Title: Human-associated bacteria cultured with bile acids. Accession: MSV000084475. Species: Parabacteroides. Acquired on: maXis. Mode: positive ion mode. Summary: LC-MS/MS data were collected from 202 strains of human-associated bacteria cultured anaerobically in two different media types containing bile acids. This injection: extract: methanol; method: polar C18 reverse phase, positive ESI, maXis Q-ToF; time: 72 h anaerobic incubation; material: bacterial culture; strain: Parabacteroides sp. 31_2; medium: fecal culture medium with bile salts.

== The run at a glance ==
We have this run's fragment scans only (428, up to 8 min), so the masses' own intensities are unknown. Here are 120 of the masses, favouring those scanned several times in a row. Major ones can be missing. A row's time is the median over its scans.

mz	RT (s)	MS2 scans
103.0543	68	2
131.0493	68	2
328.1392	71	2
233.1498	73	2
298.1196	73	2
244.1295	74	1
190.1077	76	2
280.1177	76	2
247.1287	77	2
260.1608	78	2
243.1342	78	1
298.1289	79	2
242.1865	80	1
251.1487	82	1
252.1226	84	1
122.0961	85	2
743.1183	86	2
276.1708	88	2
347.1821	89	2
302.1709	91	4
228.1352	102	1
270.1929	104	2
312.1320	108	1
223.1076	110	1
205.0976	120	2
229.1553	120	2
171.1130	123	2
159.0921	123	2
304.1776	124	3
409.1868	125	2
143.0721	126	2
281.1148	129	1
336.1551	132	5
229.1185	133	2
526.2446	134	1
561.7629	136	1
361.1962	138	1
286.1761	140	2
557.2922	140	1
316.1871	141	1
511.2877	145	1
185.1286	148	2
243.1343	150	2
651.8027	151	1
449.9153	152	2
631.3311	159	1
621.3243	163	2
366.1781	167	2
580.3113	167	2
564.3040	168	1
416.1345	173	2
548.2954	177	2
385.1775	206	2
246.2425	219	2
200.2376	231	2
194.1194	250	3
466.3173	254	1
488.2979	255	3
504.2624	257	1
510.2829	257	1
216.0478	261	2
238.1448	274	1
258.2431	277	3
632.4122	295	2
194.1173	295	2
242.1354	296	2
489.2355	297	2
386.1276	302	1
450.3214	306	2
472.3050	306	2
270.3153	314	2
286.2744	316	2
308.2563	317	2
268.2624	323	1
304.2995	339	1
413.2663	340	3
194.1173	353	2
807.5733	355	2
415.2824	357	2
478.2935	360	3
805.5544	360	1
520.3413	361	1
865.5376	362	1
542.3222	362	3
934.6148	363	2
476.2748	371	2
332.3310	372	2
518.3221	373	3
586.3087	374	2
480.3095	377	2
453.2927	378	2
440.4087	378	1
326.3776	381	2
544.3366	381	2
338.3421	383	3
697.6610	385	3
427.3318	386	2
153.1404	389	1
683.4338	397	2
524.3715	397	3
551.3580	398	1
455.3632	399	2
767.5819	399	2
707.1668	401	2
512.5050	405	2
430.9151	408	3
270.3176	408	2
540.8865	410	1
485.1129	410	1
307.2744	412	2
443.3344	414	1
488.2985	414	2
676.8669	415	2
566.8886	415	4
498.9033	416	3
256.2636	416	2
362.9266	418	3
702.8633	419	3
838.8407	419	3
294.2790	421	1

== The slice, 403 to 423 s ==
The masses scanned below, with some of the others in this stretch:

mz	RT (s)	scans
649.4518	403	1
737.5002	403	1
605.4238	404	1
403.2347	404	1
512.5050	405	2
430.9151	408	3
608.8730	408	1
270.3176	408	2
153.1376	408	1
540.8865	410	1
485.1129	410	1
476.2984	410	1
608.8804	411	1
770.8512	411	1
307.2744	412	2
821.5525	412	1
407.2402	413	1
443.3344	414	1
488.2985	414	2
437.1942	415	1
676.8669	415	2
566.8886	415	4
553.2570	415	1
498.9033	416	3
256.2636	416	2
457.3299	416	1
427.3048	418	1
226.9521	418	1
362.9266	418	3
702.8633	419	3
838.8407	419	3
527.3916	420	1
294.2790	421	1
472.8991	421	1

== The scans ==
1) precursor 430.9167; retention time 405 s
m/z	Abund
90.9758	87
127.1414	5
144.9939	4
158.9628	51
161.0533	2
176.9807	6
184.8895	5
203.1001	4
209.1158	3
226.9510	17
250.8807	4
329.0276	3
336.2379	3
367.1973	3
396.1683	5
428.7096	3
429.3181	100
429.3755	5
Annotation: Reads as salt cluster ion. Estimated probability 0.80.

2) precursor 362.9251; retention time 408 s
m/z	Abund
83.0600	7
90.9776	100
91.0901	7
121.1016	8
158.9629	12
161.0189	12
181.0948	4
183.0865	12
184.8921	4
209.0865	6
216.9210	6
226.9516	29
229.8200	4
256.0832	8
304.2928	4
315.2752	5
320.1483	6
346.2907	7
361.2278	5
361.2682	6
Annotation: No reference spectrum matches. No confident formula. Small ions: 121.1016 C9H13+, 83.0600 C4H7N2+.

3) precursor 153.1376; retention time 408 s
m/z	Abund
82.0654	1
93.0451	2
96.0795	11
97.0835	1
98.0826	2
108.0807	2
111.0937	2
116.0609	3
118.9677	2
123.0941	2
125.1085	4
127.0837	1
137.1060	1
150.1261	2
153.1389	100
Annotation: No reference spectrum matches. No confident formula. Mass differences fit C2H7N to 108.0807. Small ions: 108.0807 C7H10N+, 82.0654 C5H8N+.

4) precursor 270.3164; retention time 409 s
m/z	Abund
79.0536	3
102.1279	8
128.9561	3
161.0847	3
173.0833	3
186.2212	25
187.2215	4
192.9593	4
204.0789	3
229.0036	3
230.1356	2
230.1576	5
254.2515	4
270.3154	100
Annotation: Composition C18H40N+; not identified further. Estimated probability 0.95. Class: Organonitrogen compounds. This scan alone may not settle the call.
Peak formulas, by exact mass: 270.3154 precursor; 186.2212 C12H28N+ (loss of C6H12); 102.1279 C6H16N+ (loss of C12H24)

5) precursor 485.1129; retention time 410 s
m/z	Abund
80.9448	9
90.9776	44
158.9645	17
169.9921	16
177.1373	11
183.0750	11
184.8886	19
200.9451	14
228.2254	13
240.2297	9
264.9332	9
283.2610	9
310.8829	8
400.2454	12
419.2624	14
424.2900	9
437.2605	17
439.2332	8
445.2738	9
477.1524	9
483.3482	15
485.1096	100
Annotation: Ion formula probably C23H21F3N2NaO3S+. Another ion of the same compound would help confirm this.

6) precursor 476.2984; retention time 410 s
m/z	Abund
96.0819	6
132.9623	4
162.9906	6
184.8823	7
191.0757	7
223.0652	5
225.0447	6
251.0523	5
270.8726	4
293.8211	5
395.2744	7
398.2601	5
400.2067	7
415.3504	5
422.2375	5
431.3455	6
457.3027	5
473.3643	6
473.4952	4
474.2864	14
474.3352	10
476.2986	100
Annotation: Ion formula probably C25H43NNaO6+. This scan alone may not settle the call.

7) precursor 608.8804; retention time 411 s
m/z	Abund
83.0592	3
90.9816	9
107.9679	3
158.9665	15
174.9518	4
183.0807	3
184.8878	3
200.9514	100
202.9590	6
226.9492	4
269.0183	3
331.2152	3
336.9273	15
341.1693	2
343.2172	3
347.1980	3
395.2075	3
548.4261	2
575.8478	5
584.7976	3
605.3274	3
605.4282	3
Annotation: Reads as inorganic or metal-containing ion. Estimated probability 0.80.

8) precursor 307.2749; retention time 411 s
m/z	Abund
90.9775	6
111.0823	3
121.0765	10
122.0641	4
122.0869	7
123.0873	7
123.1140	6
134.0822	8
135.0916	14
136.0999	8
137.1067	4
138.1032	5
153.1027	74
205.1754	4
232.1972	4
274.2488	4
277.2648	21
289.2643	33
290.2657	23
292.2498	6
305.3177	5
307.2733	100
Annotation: Ion formula probably C19H35N2O+. Estimated probability 0.54.
Peak formulas, by exact mass: 307.2733 precursor; 289.2643 C19H33N2+ (loss of H2O); 277.2648 C18H33N2+ (loss of CH2O); 153.1027 C8H13N2O+ (loss of C11H22); 137.1067 C8H13N2+ (loss of C11H22O); 136.0999 C8H12N2+•; 135.0916 C8H11N2+ (loss of C11H24O); 121.0765 C7H9N2+ (loss of C12H26O)

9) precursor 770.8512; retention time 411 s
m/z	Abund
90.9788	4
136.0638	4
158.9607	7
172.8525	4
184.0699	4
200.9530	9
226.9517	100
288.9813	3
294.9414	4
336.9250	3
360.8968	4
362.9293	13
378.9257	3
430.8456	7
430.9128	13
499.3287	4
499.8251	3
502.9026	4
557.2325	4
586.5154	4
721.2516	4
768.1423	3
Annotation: Reads as salt cluster ion. This scan alone may not settle the call. Estimated probability 0.88.

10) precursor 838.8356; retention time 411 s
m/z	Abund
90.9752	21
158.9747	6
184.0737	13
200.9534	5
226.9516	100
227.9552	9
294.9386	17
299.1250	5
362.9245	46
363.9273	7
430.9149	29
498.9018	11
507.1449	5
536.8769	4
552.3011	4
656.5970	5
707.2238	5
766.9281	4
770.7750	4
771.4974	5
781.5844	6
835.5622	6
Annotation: Reads as salt cluster ion. Estimated probability 0.71.

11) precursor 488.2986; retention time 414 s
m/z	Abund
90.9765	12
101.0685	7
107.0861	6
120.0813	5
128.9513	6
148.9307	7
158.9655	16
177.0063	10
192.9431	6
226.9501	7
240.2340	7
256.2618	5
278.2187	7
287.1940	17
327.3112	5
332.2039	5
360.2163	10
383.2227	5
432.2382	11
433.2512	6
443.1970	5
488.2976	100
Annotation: Ion formula probably C26H43NNaO6+. This scan alone may not settle the call.

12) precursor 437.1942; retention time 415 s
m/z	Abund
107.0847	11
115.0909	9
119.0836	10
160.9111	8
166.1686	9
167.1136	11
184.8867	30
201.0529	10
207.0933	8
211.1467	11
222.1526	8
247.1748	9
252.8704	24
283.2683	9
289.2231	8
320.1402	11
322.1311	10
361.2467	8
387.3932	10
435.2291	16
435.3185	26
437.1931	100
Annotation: Ion formula probably C24H30NaO6+.

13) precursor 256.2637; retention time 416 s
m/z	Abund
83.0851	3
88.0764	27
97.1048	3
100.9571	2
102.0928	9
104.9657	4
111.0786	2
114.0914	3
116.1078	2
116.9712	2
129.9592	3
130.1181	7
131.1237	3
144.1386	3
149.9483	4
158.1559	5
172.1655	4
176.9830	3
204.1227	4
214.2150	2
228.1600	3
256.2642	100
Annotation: C16H34NO+; most likely C16H33NO as [M+H]+. No structure assigned.

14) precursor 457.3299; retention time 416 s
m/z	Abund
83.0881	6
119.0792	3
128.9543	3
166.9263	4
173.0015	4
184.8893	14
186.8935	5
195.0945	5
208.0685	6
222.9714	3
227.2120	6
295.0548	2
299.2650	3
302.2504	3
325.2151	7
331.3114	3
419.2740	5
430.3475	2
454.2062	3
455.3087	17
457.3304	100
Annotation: Ion formula probably C27H46NaO4+. Another ion of the same compound would help confirm this.

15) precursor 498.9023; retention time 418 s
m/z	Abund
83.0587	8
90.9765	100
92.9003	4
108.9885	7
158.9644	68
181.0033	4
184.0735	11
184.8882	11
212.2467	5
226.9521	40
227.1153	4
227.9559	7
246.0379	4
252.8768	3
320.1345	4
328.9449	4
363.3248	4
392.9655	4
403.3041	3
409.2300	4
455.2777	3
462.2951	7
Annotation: Reads as salt cluster ion. Estimated probability 0.80.

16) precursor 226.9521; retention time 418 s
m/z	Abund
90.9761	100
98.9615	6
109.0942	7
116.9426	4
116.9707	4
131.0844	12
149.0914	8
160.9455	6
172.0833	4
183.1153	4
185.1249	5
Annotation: Reads as salt cluster ion. This scan alone may not settle the call. Estimated probability 0.95.

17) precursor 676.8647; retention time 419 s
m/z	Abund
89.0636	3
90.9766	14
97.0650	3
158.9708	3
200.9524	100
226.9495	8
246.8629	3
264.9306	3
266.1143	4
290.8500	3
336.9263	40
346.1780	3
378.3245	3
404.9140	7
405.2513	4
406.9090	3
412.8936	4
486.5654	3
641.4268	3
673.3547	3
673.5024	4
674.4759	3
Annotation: Reads as inorganic or metal-containing ion. Estimated probability 0.65.

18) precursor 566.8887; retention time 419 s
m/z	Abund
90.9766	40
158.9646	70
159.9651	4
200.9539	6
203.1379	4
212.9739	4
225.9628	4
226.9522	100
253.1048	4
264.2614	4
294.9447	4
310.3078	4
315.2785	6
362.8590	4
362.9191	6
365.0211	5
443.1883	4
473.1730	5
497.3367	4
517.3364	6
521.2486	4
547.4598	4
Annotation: Reads as salt cluster ion. Estimated probability 0.80.

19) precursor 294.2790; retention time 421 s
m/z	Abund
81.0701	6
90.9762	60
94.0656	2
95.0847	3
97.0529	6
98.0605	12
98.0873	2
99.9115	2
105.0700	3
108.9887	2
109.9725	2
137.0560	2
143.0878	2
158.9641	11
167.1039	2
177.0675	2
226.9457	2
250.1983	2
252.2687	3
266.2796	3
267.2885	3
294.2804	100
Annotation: Ion formula probably C19H36NO+.

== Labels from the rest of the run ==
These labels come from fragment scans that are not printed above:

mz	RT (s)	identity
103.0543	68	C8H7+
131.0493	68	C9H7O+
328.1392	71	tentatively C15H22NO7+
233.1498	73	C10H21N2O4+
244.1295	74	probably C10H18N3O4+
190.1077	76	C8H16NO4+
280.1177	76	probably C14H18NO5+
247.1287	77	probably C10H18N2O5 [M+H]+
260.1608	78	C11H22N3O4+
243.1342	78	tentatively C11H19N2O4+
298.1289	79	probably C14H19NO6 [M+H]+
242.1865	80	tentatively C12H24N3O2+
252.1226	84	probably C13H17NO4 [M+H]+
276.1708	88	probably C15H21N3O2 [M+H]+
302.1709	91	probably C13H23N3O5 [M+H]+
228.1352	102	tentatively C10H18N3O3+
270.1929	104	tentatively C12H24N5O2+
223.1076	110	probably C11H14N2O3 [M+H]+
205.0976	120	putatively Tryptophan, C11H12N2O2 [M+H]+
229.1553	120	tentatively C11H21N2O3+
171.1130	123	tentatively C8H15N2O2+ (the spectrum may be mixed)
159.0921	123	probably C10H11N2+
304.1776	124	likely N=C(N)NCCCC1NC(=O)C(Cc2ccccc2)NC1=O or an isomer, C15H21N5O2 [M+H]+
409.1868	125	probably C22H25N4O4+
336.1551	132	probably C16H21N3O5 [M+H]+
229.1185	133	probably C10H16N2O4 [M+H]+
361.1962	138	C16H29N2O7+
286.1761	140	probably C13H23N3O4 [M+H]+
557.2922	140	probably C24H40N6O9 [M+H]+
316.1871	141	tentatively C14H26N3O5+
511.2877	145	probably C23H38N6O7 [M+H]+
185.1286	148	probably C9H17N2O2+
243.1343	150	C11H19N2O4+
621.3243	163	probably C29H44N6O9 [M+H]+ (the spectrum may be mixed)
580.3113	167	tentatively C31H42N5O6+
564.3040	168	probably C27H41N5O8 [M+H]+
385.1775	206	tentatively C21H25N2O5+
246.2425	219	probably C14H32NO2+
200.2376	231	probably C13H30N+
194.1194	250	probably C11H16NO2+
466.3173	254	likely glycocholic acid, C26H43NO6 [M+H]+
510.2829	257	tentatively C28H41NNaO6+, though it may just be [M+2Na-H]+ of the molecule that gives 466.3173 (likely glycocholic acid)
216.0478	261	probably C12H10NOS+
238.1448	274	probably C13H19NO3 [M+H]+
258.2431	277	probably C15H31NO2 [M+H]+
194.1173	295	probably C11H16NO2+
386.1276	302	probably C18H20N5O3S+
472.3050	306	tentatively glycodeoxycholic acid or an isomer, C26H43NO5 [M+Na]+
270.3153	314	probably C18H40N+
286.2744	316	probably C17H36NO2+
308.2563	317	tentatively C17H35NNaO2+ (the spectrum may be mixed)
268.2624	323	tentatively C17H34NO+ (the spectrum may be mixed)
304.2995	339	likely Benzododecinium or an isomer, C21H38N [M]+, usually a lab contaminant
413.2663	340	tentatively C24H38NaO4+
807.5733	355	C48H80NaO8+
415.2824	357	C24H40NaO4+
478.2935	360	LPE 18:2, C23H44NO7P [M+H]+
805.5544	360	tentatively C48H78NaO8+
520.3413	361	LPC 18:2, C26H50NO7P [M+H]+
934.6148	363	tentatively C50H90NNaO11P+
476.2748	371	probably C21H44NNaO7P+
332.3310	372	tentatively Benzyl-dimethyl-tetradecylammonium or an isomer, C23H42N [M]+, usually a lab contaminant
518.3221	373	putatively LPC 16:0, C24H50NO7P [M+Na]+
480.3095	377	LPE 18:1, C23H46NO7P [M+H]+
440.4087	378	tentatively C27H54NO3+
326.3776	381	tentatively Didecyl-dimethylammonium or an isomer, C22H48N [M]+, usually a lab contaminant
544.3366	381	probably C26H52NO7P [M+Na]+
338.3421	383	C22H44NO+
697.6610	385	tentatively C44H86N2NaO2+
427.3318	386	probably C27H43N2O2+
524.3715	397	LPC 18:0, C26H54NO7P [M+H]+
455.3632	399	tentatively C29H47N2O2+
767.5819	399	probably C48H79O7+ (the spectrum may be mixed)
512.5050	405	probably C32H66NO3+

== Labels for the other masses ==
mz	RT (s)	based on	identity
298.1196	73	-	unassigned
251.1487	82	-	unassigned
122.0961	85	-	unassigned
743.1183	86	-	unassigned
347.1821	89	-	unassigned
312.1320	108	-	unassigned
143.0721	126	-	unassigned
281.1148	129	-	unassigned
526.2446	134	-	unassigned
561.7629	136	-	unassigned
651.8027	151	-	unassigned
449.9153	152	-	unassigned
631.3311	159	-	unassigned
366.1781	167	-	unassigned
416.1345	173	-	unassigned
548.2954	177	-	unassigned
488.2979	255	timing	probably [M+Na]+ of the molecule that gives 466.3173 (likely glycocholic acid)
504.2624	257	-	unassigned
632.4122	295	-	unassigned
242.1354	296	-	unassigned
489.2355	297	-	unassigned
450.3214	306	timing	probably [M+H]+ of the molecule that gives 472.3050 (tentatively glycodeoxycholic acid or an isomer)
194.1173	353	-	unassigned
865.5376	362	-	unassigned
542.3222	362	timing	probably [M+Na]+ of the molecule that gives 520.3413 (LPC 18:2)
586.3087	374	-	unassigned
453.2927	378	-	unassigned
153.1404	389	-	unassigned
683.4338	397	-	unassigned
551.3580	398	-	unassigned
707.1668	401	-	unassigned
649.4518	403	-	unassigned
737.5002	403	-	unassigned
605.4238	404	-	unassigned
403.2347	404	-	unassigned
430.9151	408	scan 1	probably a salt cluster ion
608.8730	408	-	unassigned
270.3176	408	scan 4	probably C18H40N+
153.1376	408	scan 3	unassigned
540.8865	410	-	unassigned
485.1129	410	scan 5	tentatively C23H21F3N2NaO3S+
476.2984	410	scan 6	tentatively C25H43NNaO6+
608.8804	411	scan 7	probably an inorganic or metal-containing ion
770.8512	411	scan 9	probably a salt cluster ion
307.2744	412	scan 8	tentatively C19H35N2O+
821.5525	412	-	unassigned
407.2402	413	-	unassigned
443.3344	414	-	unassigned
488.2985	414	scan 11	tentatively C26H43NNaO6+
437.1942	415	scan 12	tentatively C24H30NaO6+
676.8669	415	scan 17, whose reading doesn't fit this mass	unassigned
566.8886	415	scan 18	probably a salt cluster ion
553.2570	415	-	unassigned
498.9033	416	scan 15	probably a salt cluster ion
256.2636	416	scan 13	probably C16H33NO [M+H]+
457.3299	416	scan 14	tentatively C27H46NaO4+
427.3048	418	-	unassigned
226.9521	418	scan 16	probably a salt cluster ion
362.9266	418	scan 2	unassigned
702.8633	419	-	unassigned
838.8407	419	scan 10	probably a salt cluster ion
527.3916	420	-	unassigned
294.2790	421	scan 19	tentatively C19H36NO+
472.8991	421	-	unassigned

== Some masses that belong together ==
- At 254 s, 2 masses probably come from one molecule, likely glycocholic acid (C26H43NO6): 466.3173 [M+H]+ and 488.2979 [M+Na]+.
- At 306 s, 2 masses probably come from one molecule, tentatively glycodeoxycholic acid or an isomer (C26H43NO5): 472.3050 [M+Na]+ and 450.3214 [M+H]+.
- At 361 s, 2 masses probably come from one molecule, LPC 18:2 (C26H50NO7P): 520.3413 [M+H]+ and 542.3222 [M+Na]+.